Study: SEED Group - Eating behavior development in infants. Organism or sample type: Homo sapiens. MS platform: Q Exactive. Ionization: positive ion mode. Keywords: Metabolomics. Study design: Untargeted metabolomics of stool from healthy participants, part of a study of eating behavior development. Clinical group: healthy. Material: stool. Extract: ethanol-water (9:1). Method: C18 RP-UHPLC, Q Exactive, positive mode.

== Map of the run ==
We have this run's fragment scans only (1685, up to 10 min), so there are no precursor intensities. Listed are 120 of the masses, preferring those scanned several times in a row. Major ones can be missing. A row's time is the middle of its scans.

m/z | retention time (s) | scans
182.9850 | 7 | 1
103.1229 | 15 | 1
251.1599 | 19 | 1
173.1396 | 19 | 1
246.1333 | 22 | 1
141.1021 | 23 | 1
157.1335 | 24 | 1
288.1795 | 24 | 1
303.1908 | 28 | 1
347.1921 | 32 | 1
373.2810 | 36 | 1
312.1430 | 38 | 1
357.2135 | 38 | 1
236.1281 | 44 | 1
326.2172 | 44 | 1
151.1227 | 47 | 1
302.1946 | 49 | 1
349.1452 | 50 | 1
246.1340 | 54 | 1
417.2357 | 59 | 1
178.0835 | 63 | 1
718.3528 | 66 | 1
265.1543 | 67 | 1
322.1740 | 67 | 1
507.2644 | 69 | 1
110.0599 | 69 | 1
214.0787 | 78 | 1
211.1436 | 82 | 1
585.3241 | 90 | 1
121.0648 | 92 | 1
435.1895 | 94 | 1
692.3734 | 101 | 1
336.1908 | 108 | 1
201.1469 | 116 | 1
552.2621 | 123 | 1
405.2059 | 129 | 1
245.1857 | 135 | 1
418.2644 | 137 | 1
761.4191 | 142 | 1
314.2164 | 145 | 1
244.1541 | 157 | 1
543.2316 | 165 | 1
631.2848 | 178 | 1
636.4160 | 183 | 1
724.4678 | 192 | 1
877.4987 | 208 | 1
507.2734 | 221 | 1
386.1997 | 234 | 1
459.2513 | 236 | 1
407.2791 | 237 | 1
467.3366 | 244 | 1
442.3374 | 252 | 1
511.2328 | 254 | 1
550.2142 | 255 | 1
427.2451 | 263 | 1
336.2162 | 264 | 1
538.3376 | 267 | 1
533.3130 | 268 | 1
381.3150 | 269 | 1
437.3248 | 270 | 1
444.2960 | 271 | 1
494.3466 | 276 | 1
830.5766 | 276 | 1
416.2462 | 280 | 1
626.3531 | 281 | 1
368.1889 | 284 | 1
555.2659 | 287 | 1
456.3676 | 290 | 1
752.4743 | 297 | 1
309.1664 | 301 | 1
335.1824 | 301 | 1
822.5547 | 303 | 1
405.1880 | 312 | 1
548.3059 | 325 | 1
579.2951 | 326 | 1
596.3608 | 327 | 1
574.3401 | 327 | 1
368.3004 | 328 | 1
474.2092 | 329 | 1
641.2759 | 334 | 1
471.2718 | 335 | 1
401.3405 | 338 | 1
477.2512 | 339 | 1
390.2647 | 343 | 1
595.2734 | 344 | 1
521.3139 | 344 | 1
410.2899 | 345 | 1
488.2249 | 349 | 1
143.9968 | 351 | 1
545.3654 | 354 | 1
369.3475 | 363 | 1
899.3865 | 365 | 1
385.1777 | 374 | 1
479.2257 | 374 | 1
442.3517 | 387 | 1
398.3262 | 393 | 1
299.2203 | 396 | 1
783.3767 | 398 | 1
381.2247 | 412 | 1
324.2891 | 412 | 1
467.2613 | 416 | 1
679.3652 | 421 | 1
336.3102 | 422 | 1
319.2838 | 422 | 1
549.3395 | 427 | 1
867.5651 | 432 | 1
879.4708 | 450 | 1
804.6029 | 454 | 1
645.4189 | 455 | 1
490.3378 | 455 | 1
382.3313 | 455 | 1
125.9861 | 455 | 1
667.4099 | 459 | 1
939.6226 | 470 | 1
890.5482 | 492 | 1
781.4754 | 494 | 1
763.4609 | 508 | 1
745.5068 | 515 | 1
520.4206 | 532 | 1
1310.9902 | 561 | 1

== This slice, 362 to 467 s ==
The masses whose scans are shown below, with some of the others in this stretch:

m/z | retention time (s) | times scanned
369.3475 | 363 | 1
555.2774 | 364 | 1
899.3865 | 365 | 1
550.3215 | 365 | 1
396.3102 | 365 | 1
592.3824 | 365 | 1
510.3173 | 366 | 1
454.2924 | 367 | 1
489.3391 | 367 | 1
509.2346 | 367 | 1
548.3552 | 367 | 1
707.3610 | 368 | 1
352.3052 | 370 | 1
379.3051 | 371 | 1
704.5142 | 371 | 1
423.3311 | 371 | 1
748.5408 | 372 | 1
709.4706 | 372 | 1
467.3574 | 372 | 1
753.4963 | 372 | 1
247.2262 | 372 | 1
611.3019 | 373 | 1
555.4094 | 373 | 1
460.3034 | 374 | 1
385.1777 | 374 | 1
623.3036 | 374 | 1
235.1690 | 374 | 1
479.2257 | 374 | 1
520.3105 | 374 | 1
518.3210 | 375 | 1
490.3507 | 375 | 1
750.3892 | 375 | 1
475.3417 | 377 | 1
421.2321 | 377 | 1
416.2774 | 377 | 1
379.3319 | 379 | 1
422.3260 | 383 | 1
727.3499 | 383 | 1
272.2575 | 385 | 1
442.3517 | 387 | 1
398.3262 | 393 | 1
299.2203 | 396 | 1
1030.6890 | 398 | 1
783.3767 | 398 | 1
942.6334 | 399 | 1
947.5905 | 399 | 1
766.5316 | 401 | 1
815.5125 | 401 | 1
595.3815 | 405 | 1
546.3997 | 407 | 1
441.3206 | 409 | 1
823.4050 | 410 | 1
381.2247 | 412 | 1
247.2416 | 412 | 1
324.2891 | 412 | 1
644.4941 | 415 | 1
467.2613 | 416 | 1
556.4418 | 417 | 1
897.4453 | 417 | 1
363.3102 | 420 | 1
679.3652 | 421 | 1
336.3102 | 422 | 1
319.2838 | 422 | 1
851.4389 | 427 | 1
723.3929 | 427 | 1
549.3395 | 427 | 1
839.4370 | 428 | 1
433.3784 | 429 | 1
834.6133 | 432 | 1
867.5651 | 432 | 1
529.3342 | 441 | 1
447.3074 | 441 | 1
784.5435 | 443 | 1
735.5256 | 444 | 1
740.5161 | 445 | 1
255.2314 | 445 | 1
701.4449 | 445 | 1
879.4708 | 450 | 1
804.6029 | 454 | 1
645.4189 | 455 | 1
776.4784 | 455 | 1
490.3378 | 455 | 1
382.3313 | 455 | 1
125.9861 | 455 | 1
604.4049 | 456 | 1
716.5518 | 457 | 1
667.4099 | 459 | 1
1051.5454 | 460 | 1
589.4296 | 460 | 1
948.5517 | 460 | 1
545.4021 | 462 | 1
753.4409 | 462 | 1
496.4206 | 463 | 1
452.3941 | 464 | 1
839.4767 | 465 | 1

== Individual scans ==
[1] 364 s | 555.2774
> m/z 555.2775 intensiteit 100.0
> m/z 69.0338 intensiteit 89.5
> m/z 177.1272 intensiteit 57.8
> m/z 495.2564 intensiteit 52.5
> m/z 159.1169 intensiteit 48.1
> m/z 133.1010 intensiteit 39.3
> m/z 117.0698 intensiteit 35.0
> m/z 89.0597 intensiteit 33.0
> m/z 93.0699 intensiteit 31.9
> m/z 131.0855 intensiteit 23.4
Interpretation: Composition C26H44NaO11+; not identified further. This ion alone may not settle the call.
Peak formulas, by exact mass: 69.0338 C4H5O+; 89.0597 C4H9O2+; 93.0699 C7H9+; 117.0698 C9H9+; 131.0855 C10H11+; 133.1010 C10H13+; 159.1169 C12H15+; 177.1272 C12H17O+; 495.2564 C24H40NaO9+ loss of C2H4O2; 555.2775 C26H44NaO11+ (precursor)

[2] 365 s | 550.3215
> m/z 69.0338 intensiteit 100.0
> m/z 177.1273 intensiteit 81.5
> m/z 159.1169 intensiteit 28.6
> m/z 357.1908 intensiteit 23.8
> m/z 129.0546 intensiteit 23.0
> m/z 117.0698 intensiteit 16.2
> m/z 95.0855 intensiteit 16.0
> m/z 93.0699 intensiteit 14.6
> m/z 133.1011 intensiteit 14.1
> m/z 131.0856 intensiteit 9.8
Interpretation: C26H48NO11+; most likely C26H44O11 as [M+NH4]+. No structure assigned. Class: Carboxylic acids and derivatives.
Peak formulas, by exact mass: 69.0338 C4H5O+; 93.0699 C7H9+; 95.0855 C7H11+; 117.0698 C9H9+; 129.0546 C6H9O3+; 131.0856 C10H11+; 133.1011 C10H13+; 159.1169 C12H15+; 177.1273 C12H17O+; 357.1908 C18H29O7+

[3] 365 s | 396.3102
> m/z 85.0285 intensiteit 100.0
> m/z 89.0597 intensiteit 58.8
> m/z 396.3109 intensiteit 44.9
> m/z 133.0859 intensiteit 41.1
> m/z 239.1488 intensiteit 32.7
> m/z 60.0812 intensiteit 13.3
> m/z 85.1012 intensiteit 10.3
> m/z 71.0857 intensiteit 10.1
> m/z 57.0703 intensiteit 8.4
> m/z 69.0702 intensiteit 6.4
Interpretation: Lipid: CAR 16:2 (C23H41NO4, [M+H]+).
Peak formulas, by exact mass: 57.0703 C4H9+; 60.0812 C3H10N+; 69.0702 C5H9+; 71.0857 C5H11+; 85.0285 C4H5O2+; 85.1012 C6H13+; 396.3109 C23H42NO4+ (precursor)

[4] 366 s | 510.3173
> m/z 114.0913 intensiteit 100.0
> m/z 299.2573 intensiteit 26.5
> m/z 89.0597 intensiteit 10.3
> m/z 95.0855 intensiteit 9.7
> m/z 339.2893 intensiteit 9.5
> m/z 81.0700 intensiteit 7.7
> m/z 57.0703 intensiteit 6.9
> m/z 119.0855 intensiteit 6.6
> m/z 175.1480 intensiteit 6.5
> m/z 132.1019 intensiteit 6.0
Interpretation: Ion formula probably C29H45NNaO5+. This ion alone may not settle the call.
Peak formulas, by exact mass: 57.0703 C4H9+; 81.0700 C6H9+; 95.0855 C7H11+; 114.0913 C6H12NO+; 119.0855 C9H11+; 132.1019 C6H14NO2+; 175.1480 C13H19+; 299.2573 C18H35O3+; 339.2893 C21H39O3+

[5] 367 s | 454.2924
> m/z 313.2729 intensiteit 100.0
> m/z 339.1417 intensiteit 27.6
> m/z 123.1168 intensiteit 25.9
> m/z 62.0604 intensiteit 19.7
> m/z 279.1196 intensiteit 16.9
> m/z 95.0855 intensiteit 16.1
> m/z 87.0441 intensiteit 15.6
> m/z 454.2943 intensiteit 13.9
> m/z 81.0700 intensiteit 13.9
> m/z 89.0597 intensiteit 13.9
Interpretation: [M+H]+ of LPE 16:0, C21H44NO7P (rule-based lipid annotation).
Peak formulas, by exact mass: 62.0604 C2H8NO+; 81.0700 C6H9+; 87.0441 C4H7O2+; 89.0597 C4H9O2+; 95.0855 C7H11+; 123.1168 C9H15+; 313.2729 C19H37O3+; 454.2943 C21H45NO7P+ (precursor)

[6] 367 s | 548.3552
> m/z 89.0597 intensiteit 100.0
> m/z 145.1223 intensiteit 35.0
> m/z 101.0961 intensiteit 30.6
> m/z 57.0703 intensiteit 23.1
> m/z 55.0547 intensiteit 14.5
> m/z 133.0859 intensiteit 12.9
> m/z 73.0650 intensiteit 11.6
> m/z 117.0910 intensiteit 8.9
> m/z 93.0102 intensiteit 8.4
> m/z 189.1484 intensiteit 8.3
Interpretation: Ion formula probably C29H51NNaO7+. This ion alone may not settle the call.
Peak formulas, by exact mass: 55.0547 C4H7+; 57.0703 C4H9+; 73.0650 C4H9O+; 101.0961 C6H13O+; 117.0910 C6H13O2+; 145.1223 C8H17O2+; 189.1484 C10H21O3+

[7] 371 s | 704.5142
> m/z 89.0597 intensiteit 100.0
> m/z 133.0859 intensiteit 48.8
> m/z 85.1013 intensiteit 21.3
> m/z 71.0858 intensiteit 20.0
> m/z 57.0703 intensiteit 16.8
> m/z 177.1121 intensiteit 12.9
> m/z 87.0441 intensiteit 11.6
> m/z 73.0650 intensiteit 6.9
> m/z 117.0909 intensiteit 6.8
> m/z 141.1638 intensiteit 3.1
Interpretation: [M+NH4]+ of C34H70O13; a weak lead is CCCCCCCCCCOCCOCCOCCOCCOCCOCCOCCOCCOCCOCCOCCOCCO or something close to it. Class: Organooxygen compounds.
Peak formulas, by exact mass: 57.0703 C4H9+; 71.0858 C5H11+; 73.0650 C4H9O+; 85.1013 C6H13+; 87.0441 C4H7O2+; 89.0597 C4H9O2+; 117.0909 C6H13O2+; 133.0859 C6H13O3+; 177.1121 C8H17O4+

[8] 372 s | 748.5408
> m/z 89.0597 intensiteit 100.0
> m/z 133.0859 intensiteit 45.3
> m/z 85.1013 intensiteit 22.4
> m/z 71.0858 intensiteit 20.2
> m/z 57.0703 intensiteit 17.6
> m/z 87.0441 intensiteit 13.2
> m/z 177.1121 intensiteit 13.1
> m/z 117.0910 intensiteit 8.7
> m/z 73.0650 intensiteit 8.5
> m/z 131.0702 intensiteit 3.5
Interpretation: [M+NH4]+ of C36H74O14; a weak lead is CCCCCCCCCCOCCOCCOCCOCCOCCOCCOCCOCCOCCOCCOCCOCCOCCO or something close to it.
Peak formulas, by exact mass: 57.0703 C4H9+; 71.0858 C5H11+; 73.0650 C4H9O+; 85.1013 C6H13+; 87.0441 C4H7O2+; 89.0597 C4H9O2+; 117.0910 C6H13O2+; 133.0859 C6H13O3+; 177.1121 C8H17O4+

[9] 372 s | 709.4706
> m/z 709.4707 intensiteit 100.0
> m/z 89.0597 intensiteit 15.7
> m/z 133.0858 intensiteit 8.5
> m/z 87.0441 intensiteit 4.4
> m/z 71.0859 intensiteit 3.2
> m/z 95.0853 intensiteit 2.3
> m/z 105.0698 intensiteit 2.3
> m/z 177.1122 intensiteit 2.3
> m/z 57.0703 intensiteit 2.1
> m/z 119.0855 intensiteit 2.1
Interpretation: Appears at about the same time as scan 7, and the two masses fit one molecule, C34H70O13, as [M+NH4]+ there and [M+Na]+ here. So this ion is probably C34H70NaO13+.
Peak formulas, by exact mass: 57.0703 C4H9+; 71.0859 C5H11+; 87.0441 C4H7O2+; 89.0597 C4H9O2+; 95.0853 C7H11+; 105.0698 C8H9+; 119.0855 C9H11+; 133.0858 C6H13O3+; 177.1122 C8H17O4+; 709.4707 C34H70NaO13+ (precursor)

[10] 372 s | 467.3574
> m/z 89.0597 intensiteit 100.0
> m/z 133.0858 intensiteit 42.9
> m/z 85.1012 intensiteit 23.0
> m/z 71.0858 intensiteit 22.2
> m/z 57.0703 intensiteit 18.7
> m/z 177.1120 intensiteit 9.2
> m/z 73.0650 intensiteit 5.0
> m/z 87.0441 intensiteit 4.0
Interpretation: [M+H]+ of C24H50O8; a weak lead is CCCCCCCCCCOCCOCCOCCOCCOCCOCCOCCO or something close to it. Class: Organooxygen compounds.
Peak formulas, by exact mass: 57.0703 C4H9+; 71.0858 C5H11+; 73.0650 C4H9O+; 85.1012 C6H13+; 89.0597 C4H9O2+; 133.0858 C6H13O3+; 177.1120 C8H17O4+

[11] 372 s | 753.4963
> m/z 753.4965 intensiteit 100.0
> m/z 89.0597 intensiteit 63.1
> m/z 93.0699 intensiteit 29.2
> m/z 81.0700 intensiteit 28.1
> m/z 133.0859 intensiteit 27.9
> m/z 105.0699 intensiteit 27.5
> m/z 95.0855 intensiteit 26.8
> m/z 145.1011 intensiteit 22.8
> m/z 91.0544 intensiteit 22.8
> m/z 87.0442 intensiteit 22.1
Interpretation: Comes out with scan 8, and together they fit one molecule, C36H74O14, as [M+NH4]+ there and [M+Na]+ here. [M+Na]+ of C36H74O14; a weak lead is CCCCCCCCCCOCCOCCOCCOCCOCCOCCOCCOCCOCCOCCOCCOCCOCCO or something close to it. Class: Organooxygen compounds. This ion alone may not settle the call.
Peak formulas, by exact mass: 81.0700 C6H9+; 87.0442 C4H7O2+; 89.0597 C4H9O2+; 91.0544 C7H7+; 93.0699 C7H9+; 95.0855 C7H11+; 105.0699 C8H9+; 133.0859 C6H13O3+; 145.1011 C11H13+; 753.4965 C36H74NaO14+ (precursor)

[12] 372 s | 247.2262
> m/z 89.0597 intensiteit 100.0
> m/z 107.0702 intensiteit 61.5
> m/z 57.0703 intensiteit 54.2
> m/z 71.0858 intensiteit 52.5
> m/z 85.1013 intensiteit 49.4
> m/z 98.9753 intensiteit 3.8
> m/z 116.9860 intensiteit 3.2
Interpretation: [M+H]+ of C14H30O3; a weak lead is 2-(2-decoxyethoxy)ethanol, CCCCCCCCCCOCCOCCO or something close to it. Class: Organooxygen compounds.
Peak formulas, by exact mass: 57.0703 C4H9+; 71.0858 C5H11+; 85.1013 C6H13+; 107.0702 C4H11O3+

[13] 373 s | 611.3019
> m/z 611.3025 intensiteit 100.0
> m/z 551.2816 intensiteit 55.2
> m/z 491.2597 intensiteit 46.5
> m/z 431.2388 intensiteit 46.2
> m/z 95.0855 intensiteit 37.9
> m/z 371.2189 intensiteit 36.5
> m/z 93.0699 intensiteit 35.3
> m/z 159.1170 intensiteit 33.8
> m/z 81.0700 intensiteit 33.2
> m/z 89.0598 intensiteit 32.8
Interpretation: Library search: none. Tentative formulas, best first: C26H47N2O14+ 0.32. Precursor loses C2H4O2 to 551.2816, C6H12O6 to 431.2388. Small ions: 159.1170 C12H15+, 95.0855 C7H11+, 93.0699 C7H9+, 89.0598 C4H9O2+, 81.0700 C6H9+.

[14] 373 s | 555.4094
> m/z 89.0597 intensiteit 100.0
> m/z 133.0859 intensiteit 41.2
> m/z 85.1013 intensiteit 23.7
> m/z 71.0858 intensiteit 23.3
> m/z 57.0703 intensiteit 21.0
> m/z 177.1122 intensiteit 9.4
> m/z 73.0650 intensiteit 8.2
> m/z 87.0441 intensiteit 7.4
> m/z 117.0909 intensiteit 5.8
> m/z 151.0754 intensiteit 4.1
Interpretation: [M+H]+ of C28H58O10; a weak lead is CCCCCCCCCCOCCOCCOCCOCCOCCOCCOCCOCCOCCO or something close to it.
Peak formulas, by exact mass: 57.0703 C4H9+; 71.0858 C5H11+; 73.0650 C4H9O+; 85.1013 C6H13+; 87.0441 C4H7O2+; 89.0597 C4H9O2+; 117.0909 C6H13O2+; 133.0859 C6H13O3+; 151.0754 C9H11O2+; 177.1122 C8H17O4+

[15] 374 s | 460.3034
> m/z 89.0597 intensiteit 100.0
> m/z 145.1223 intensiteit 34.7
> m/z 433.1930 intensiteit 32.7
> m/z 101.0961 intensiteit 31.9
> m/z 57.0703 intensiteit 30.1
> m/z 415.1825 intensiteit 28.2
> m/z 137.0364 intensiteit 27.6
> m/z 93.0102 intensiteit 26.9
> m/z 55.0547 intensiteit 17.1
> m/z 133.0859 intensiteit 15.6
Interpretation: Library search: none. Formula: undetermined. Small ions: 145.1223 C8H17O2+, 133.0859 C6H13O3+, 101.0961 C6H13O+, 89.0597 C4H9O2+, 57.0703 C4H9+, 55.0547 C4H7+.

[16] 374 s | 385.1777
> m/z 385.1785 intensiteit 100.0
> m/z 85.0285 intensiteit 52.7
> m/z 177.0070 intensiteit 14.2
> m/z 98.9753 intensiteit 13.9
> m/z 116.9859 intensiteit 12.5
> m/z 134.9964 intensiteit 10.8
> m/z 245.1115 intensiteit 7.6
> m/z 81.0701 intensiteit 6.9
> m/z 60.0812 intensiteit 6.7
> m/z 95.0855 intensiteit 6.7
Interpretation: Ion formula probably C21H30KO4+. This scan alone may not settle the call.
Peak formulas, by exact mass: 81.0701 C6H9+; 85.0285 C4H5O2+; 95.0855 C7H11+; 385.1785 C21H30KO4+ (precursor)

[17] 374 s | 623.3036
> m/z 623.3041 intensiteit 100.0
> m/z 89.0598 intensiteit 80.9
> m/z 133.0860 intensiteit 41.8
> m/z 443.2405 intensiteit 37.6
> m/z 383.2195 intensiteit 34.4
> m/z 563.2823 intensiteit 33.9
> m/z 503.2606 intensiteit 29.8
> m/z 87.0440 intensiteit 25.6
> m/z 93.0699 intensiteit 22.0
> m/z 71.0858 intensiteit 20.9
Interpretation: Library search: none. Formula: undetermined. Precursor loses C2H4O2 to 563.2823, C6H12O6 to 443.2405. Small ions: 133.0860 C6H13O3+, 93.0699 C7H9+, 89.0598 C4H9O2+, 87.0440 C4H7O2+, 71.0858 C5H11+.

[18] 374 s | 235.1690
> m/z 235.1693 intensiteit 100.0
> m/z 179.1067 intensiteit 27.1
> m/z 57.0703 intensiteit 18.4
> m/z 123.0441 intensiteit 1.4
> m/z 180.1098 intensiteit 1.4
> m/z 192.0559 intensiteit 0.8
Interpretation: [M+H]+ of C15H22O2, probably 3,5-Ditert-butyl-4-hydroxybenzaldehyde, CC(C)(C)c1cc(C=O)cc(C(C)(C)C)c1O.
Possible structures for C15H22O2 [M+H]+ (probability): 3,5-Ditert-butyl-4-hydroxybenzaldehyde, CC(C)(C)c1cc(C=O)cc(C(C)(C)C)c1O 0.88; 3,5-Di-tert-butylsalicylaldehyde, CC(C)(C)c1cc(C=O)c(O)c(C(C)(C)C)c1 0.06; none of these 0.06
Peak formulas, by exact mass: 57.0703 C4H9+ (piece *C(C)(C)C); 123.0441 C7H7O2+; 179.1067 C11H15O2+ (piece *c1cc(C=O)cc(C(C)(C)C)c1O); 235.1693 C15H23O2+ (precursor)

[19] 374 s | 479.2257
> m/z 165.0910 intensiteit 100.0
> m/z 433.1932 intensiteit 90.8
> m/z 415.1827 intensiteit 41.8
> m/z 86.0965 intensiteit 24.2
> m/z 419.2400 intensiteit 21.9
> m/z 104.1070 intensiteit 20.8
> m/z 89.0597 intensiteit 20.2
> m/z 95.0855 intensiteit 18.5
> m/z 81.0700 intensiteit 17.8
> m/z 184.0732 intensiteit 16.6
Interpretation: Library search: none. Formula: undetermined. Small ions: 104.1070 C5H14NO+, 95.0855 C7H11+, 89.0597 C4H9O2+, 86.0965 C5H12N+, 81.0700 C6H9+.

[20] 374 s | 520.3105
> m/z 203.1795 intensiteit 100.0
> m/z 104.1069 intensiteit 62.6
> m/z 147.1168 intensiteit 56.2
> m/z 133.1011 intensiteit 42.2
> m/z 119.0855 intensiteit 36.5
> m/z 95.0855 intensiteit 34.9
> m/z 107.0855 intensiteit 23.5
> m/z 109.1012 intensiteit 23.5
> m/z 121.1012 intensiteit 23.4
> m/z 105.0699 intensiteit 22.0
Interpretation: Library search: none. Tentative formulas, best first: C25H46NO10+ 0.69. Under C25H46NO10+: fragment formulas: 203.1795 C15H23+, 147.1168 C11H15+, 133.1011 C10H13+, 119.0855 C9H11+, 109.1012 C8H13+, 107.0855 C8H11+, 105.0699 C8H9+, 95.0855 C7H11+.

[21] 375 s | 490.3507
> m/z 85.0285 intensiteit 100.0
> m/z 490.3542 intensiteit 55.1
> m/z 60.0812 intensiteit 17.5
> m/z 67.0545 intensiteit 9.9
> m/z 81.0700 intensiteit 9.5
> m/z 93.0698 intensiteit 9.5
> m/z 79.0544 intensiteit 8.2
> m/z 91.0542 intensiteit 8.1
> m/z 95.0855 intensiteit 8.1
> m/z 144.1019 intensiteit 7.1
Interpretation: Tentatively the lipid CAR 22:5;O (C29H47NO5, [M+H]+).
Peak formulas, by exact mass: 60.0812 C3H10N+; 67.0545 C5H7+; 79.0544 C6H7+; 81.0700 C6H9+; 85.0285 C4H5O2+; 91.0542 C7H7+; 93.0698 C7H9+; 95.0855 C7H11+; 144.1019 C7H14NO2+; 490.3542 C29H48NO5+ (precursor)

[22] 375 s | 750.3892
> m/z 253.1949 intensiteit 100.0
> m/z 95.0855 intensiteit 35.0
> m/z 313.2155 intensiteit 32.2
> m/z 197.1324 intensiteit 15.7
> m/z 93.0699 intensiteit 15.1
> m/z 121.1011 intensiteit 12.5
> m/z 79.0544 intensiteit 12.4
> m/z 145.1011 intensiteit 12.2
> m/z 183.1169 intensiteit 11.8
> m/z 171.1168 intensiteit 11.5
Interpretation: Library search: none. Tentative formulas, best first: C35H60NO16+ 0.59. If right, neutral C35H56O16, [M+NH4]+. Under C35H60NO16+: assigned product ions: 313.2155 C21H29O2+, 253.1949 C19H25+, 197.1324 C15H17+, 183.1169 C14H15+, 171.1168 C13H15+, 145.1011 C11H13+, 95.0855 C7H11+, 93.0699 C7H9+, 79.0544 C6H7+.

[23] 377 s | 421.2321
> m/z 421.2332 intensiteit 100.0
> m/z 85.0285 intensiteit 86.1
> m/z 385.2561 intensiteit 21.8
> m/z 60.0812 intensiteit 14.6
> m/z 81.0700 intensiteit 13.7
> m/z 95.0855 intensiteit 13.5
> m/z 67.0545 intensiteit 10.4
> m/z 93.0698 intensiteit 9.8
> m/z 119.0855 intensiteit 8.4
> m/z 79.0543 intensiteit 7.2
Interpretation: [M+Na]+ of C18H39O7P, probably Tri(butoxyethyl)phosphate, CCCCOCCOP(=O)(OCCOCCCC)OCCOCCCC. Class: Organic phosphoric acids and derivatives. This scan alone may not settle the call.
Possible structures for C18H39O7P [M+Na]+ (probability): Tri(butoxyethyl)phosphate, CCCCOCCOP(=O)(OCCOCCCC)OCCOCCCC 0.70; tris(6-hydroxyhexyl) phosphate, O=P(OCCCCCCO)(OCCCCCCO)OCCCCCCO 0.04; tris[2-(2-methylpropoxy)ethyl] phosphate, CC(C)COCCOP(=O)(OCCOCC(C)C)OCCOCC(C)C 0.03; none of these 0.23
Peak formulas, by exact mass: 67.0545 C5H7+; 79.0543 C6H7+; 81.0700 C6H9+; 85.0285 C4H5O2+; 93.0698 C7H9+; 95.0855 C7H11+; 119.0855 C9H11+; 421.2332 C18H39NaO7P+ (precursor)

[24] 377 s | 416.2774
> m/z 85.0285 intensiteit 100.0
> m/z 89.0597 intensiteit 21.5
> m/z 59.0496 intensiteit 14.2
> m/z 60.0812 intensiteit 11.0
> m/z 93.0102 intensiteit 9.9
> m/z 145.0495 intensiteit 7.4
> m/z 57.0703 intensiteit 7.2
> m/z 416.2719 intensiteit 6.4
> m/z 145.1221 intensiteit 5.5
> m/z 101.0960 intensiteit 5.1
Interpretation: Comes out with scan 23, and the two masses fit one molecule, C18H39O7P, as [M+Na]+ there and [M+NH4]+ here. From this scan alone: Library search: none. Tentative formulas, best first: C18H43NO7P+ 0.65. Under C18H43NO7P+: assigned product ions: 145.1221 C8H17O2+, 145.0495 C6H9O4+, 101.0960 C6H13O+, 89.0597 C4H9O2+, 85.0285 C4H5O2+, 60.0812 C3H10N+, 59.0496 C3H7O+, 57.0703 C4H9+.

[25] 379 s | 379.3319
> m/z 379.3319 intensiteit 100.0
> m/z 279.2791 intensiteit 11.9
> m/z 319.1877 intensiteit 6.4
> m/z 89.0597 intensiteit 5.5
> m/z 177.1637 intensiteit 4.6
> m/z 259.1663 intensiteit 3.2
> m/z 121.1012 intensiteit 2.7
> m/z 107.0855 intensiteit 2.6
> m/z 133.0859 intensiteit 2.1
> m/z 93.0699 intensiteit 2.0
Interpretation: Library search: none. Formula: undetermined. Small ions: 133.0859 C6H13O3+, 107.0855 C8H11+, 93.0699 C7H9+, 89.0597 C4H9O2+.

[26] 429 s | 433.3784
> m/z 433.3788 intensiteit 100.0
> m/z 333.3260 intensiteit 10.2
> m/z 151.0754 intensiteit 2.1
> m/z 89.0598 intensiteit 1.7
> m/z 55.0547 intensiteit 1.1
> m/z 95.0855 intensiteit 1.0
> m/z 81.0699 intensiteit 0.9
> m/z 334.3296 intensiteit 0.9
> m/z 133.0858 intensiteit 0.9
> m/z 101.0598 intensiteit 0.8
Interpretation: Ion formula probably C27H49N2O2+.
Peak formulas, by exact mass: 55.0547 C4H7+; 81.0699 C6H9+; 95.0855 C7H11+; 101.0598 C5H9O2+; 151.0754 C9H11O2+; 333.3260 C22H41N2+; 433.3788 C27H49N2O2+ (precursor)

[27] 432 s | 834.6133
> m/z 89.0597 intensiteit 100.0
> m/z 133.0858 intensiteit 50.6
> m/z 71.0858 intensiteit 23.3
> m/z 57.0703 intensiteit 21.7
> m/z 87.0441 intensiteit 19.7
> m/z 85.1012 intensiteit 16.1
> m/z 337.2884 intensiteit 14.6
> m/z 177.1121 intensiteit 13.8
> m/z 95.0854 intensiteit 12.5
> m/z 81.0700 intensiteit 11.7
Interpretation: Ion formula probably C41H88NO15+.
Possible structures for C41H84O15 [M+NH4]+ (probability): CCCCCCCCCCCCCOCCOCCOCCOCCOCCOCCOCCOCCOCCOCCOCCOCCOCCOCCO 0.21; none of these 0.79
Peak formulas, by exact mass: 57.0703 C4H9+; 71.0858 C5H11+; 81.0700 C6H9+; 85.1012 C6H13+; 87.0441 C4H7O2+; 89.0597 C4H9O2+; 95.0854 C7H11+; 133.0858 C6H13O3+; 177.1121 C8H17O4+; 337.2884 C25H37+

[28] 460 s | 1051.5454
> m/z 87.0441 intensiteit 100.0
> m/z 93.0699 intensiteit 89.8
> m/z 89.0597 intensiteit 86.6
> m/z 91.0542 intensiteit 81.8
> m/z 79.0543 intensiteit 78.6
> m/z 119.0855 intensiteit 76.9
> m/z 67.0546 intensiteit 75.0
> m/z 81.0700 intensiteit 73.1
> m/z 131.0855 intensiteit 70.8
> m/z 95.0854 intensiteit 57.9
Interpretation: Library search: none. Formula: undetermined. Small ions: 131.0855 C10H11+, 119.0855 C9H11+, 95.0854 C7H11+, 93.0699 C7H9+, 91.0542 C7H7+, 89.0597 C4H9O2+, 87.0441 C4H7O2+, 81.0700 C6H9+, 79.0543 C6H7+, 67.0546 C5H7+.

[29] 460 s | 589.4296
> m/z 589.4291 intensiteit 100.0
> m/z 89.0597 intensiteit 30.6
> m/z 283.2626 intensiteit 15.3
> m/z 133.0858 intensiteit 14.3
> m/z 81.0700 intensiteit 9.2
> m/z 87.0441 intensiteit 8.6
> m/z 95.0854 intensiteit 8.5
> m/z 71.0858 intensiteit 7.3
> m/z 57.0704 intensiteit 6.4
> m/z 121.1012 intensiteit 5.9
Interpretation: C30H62NaO9+; most likely C30H62O9 as [M+Na]+. No structure assigned. This ion alone may not settle the call.
Peak formulas, by exact mass: 57.0704 C4H9+; 71.0858 C5H11+; 81.0700 C6H9+; 87.0441 C4H7O2+; 89.0597 C4H9O2+; 95.0854 C7H11+; 133.0858 C6H13O3+; 283.2626 C18H35O2+; 589.4291 C30H62NaO9+ (precursor)

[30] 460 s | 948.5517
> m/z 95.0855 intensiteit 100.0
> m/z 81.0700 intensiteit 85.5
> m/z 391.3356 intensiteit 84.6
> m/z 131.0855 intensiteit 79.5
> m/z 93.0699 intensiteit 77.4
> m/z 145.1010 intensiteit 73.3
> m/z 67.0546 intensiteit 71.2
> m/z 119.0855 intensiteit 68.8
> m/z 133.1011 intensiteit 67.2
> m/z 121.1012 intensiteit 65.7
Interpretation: C47H82NO18+; most likely C47H78O18 as [M+NH4]+. No structure assigned.
Peak formulas, by exact mass: 67.0546 C5H7+; 81.0700 C6H9+; 93.0699 C7H9+; 95.0855 C7H11+; 119.0855 C9H11+; 131.0855 C10H11+; 133.1011 C10H13+; 145.1010 C11H13+; 391.3356 C29H43+

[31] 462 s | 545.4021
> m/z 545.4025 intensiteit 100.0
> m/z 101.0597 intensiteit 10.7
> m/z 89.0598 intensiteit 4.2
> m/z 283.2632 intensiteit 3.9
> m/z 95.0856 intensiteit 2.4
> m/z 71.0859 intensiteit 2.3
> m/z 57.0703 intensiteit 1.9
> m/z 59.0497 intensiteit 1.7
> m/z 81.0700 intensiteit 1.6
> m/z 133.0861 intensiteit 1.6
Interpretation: [M+Na]+ of C28H58O8; a weak lead is CCCCCCCCCCCCCCOCCOCCOCCOCCOCCOCCOCCO or something close to it. Class: Organooxygen compounds. This ion alone may not settle the call.
Peak formulas, by exact mass: 57.0703 C4H9+; 59.0497 C3H7O+; 71.0859 C5H11+; 81.0700 C6H9+; 95.0856 C7H11+; 101.0597 C5H9O2+; 283.2632 C18H35O2+; 545.4025 C28H58NaO8+ (precursor)

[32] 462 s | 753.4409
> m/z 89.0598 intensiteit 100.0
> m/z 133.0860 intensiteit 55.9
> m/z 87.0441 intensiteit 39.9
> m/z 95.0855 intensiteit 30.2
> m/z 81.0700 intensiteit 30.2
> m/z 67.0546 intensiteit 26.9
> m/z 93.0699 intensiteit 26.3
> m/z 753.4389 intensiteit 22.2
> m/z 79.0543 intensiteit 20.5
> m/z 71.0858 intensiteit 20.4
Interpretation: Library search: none. Tentative formulas, best first: C40H65O13+ 0.75. If right, neutral C40H64O13, [M+H]+. Under C40H65O13+: assigned ions: 133.0860 C6H13O3+, 95.0855 C7H11+, 93.0699 C7H9+, 89.0598 C4H9O2+, 87.0441 C4H7O2+, 81.0700 C6H9+, 79.0543 C6H7+, 71.0858 C5H11+, 67.0546 C5H7+.

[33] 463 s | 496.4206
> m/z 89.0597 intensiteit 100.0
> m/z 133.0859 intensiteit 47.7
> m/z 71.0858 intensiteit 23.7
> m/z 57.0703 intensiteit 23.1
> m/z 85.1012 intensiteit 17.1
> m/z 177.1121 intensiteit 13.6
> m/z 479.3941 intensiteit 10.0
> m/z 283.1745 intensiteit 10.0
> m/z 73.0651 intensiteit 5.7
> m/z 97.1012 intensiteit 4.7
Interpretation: [M+NH4]+ of C26H54O7; a weak lead is 3,6,9,12,15,18-Hexaoxadotriacontan-1-ol, CCCCCCCCCCCCCCOCCOCCOCCOCCOCCOCCO or something close to it. Class: Organooxygen compounds.
Peak formulas, by exact mass: 57.0703 C4H9+; 71.0858 C5H11+; 73.0651 C4H9O+; 85.1012 C6H13+; 97.1012 C7H13+; 283.1745 C12H27O7+; 479.3941 C26H55O7+ loss of NH3

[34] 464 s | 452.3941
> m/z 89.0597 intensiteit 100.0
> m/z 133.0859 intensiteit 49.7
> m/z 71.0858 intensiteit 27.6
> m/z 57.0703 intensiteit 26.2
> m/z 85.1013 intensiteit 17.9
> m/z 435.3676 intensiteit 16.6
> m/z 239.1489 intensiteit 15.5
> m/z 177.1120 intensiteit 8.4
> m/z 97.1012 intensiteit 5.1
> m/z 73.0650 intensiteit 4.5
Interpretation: [M+NH4]+ of C24H50O6; a weak lead is CCCCCCCCCCCCCCOCCOCCOCCOCCOCCO or something close to it. Class: Organooxygen compounds.
Peak formulas, by exact mass: 57.0703 C4H9+; 71.0858 C5H11+; 73.0650 C4H9O+; 85.1013 C6H13+; 97.1012 C7H13+; 239.1489 C10H23O6+; 435.3676 C24H51O6+ loss of NH3

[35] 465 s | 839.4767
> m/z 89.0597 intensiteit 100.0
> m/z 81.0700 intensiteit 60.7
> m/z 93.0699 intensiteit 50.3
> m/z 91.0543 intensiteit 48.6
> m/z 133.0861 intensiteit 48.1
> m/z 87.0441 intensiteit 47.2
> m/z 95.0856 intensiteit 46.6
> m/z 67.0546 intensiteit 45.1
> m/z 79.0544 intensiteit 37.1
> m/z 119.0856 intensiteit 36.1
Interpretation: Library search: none. Formula: undetermined. Small ions: 133.0861 C6H13O3+, 119.0856 C9H11+, 95.0856 C7H11+, 93.0699 C7H9+, 91.0543 C7H7+, 89.0597 C4H9O2+, 87.0441 C4H7O2+, 81.0700 C6H9+, 79.0544 C6H7+, 67.0546 C5H7+.

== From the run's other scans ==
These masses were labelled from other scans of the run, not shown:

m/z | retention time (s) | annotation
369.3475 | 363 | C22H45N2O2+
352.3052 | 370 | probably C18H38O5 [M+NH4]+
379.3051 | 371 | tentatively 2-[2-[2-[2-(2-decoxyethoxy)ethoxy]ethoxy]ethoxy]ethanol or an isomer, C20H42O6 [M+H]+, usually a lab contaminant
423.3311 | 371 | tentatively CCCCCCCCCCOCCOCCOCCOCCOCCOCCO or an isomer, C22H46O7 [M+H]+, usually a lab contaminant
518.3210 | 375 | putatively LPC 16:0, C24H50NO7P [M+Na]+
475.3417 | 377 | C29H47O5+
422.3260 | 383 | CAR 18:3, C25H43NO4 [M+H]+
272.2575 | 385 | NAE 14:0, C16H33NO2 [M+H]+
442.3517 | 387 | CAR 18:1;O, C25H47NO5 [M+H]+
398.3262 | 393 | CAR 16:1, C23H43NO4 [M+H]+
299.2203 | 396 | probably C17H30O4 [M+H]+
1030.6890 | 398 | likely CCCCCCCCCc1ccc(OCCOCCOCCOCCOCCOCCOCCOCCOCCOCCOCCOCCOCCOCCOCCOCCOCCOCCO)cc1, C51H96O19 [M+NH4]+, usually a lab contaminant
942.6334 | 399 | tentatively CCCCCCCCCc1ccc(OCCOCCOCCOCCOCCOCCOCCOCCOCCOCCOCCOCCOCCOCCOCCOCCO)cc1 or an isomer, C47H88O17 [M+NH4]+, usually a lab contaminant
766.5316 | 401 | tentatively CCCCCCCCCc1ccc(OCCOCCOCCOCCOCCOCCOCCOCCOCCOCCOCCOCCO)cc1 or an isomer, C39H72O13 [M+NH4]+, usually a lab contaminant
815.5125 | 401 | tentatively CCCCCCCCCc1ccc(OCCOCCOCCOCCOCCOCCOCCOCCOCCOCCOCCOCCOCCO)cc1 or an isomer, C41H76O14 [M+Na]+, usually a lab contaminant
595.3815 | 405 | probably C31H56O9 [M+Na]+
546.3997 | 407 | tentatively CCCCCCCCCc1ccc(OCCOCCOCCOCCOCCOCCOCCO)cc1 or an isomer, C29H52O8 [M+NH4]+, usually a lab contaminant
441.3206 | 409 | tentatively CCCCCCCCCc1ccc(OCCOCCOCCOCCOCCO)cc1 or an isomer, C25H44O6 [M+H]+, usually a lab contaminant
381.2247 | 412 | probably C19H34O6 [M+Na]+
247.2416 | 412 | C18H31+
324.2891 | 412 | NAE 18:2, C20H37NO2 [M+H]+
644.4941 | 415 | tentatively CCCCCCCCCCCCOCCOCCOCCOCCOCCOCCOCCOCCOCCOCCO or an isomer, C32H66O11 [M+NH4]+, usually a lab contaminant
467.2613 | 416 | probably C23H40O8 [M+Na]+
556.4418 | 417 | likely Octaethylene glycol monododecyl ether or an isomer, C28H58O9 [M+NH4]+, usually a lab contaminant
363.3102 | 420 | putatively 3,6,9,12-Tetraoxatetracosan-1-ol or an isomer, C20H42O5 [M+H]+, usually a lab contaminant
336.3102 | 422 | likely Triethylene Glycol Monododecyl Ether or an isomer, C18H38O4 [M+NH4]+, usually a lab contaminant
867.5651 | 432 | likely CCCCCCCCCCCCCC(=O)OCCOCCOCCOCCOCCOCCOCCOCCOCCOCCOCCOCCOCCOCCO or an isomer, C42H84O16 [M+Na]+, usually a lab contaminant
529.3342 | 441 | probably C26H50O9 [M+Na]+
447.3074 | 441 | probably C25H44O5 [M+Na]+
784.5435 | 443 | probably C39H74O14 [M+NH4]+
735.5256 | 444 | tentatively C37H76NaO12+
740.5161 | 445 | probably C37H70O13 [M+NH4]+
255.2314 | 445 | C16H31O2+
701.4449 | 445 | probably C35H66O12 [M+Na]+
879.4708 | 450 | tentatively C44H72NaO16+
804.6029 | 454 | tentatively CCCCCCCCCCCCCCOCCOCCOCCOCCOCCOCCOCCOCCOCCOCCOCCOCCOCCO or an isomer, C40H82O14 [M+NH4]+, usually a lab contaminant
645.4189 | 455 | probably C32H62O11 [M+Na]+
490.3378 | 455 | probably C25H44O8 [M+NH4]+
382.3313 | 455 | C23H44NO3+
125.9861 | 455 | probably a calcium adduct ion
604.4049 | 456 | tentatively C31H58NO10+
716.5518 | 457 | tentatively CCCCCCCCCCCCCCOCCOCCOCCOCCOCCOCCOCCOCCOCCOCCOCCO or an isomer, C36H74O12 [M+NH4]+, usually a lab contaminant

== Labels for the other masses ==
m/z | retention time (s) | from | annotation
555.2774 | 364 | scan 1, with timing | probably [M+Na]+ of the molecule that gives 550.3215 (C26H44O11)
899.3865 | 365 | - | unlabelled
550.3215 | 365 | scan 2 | probably C26H44O11 [M+NH4]+
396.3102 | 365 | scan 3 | CAR 16:2, C23H41NO4 [M+H]+
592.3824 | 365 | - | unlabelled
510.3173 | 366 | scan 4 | tentatively C29H45NNaO5+
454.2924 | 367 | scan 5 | LPE 16:0, C21H44NO7P [M+H]+
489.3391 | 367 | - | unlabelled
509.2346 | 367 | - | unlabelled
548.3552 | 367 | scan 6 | tentatively C29H51NNaO7+
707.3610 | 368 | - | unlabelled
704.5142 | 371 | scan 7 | tentatively CCCCCCCCCCOCCOCCOCCOCCOCCOCCOCCOCCOCCOCCOCCOCCO or an isomer, C34H70O13 [M+NH4]+, usually a lab contaminant
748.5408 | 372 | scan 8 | tentatively CCCCCCCCCCOCCOCCOCCOCCOCCOCCOCCOCCOCCOCCOCCOCCOCCO or an isomer, C36H74O14 [M+NH4]+, usually a lab contaminant
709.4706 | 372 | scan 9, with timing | probably [M+Na]+ of the molecule that gives 704.5142 (C34H70O13), usually a lab contaminant
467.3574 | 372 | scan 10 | tentatively CCCCCCCCCCOCCOCCOCCOCCOCCOCCOCCO or an isomer, C24H50O8 [M+H]+, usually a lab contaminant
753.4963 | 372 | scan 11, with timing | probably [M+Na]+ of the molecule that gives 748.5408 (C36H74O14), usually a lab contaminant
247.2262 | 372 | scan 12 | tentatively 2-(2-decoxyethoxy)ethanol or an isomer, C14H30O3 [M+H]+, usually a lab contaminant
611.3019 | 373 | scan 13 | unlabelled
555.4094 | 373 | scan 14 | tentatively CCCCCCCCCCOCCOCCOCCOCCOCCOCCOCCOCCOCCO or an isomer, C28H58O10 [M+H]+, usually a lab contaminant
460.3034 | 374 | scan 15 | unlabelled
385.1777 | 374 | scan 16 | tentatively C21H30KO4+
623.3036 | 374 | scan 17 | unlabelled
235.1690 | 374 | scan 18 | likely 3,5-Ditert-butyl-4-hydroxybenzaldehyde, C15H22O2 [M+H]+, usually a lab contaminant
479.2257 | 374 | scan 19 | unlabelled
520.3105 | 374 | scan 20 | unlabelled
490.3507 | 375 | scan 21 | tentatively CAR 22:5;O, C29H47NO5 [M+H]+
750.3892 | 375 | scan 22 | unlabelled
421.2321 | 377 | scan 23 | likely Tri(butoxyethyl)phosphate, C18H39O7P [M+Na]+, usually a lab contaminant
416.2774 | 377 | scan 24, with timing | probably [M+NH4]+ of the molecule that gives 421.2321 (likely Tri(butoxyethyl)phosphate), usually a lab contaminant
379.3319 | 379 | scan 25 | unlabelled
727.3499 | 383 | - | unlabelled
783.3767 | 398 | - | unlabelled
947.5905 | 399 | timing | probably [M+Na]+ of the molecule that gives 942.6334 (C47H88O17), usually a lab contaminant
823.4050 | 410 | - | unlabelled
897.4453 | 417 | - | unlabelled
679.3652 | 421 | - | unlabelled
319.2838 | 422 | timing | probably [M+H]+ of the molecule that gives 336.3102 (likely Triethylene Glycol Monododecyl Ether or an isomer), usually a lab contaminant
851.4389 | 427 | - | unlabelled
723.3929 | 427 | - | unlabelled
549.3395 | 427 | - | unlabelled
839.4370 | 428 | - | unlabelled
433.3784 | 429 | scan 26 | tentatively C27H49N2O2+
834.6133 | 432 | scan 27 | tentatively C41H88NO15+
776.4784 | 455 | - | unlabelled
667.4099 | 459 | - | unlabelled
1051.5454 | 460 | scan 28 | unlabelled
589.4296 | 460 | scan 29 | probably C30H62O9 [M+Na]+
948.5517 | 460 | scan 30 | probably C47H78O18 [M+NH4]+
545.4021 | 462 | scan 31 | tentatively CCCCCCCCCCCCCCOCCOCCOCCOCCOCCOCCOCCO or an isomer, C28H58O8 [M+Na]+, usually a lab contaminant
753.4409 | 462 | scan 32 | unlabelled
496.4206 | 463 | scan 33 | tentatively 3,6,9,12,15,18-Hexaoxadotriacontan-1-ol or an isomer, C26H54O7 [M+NH4]+, usually a lab contaminant
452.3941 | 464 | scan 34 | tentatively CCCCCCCCCCCCCCOCCOCCOCCOCCOCCO or an isomer, C24H50O6 [M+NH4]+, usually a lab contaminant
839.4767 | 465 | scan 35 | unlabelled

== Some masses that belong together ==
- At 365 s, 2 masses probably come from one molecule, C26H44O11: 550.3215 [M+NH4]+ and 555.2774 [M+Na]+.
- At 371 s, 2 masses probably come from one molecule, tentatively CCCCCCCCCCOCCOCCOCCOCCOCCOCCOCCOCCOCCOCCOCCOCCO or an isomer (C34H70O13), usually a lab contaminant: 704.5142 [M+NH4]+ and 709.4706 [M+Na]+.
- At 372 s, 2 masses probably come from one molecule, tentatively CCCCCCCCCCOCCOCCOCCOCCOCCOCCOCCOCCOCCOCCOCCOCCOCCO or an isomer (C36H74O14), usually a lab contaminant: 748.5408 [M+NH4]+ and 753.4963 [M+Na]+.
- At 377 s, 2 masses probably come from one molecule, likely Tri(butoxyethyl)phosphate (C18H39O7P), usually a lab contaminant: 421.2321 [M+Na]+ and 416.2774 [M+NH4]+.
- At 399 s, 2 masses probably come from one molecule, tentatively CCCCCCCCCc1ccc(OCCOCCOCCOCCOCCOCCOCCOCCOCCOCCOCCOCCOCCOCCOCCOCCO)cc1 or an isomer (C47H88O17), usually a lab contaminant: 942.6334 [M+NH4]+ and 947.5905 [M+Na]+.
- At 422 s, 2 masses probably come from one molecule, likely Triethylene Glycol Monododecyl Ether or an isomer (C18H38O4), usually a lab contaminant: 336.3102 [M+NH4]+ and 319.2838 [M+H]+.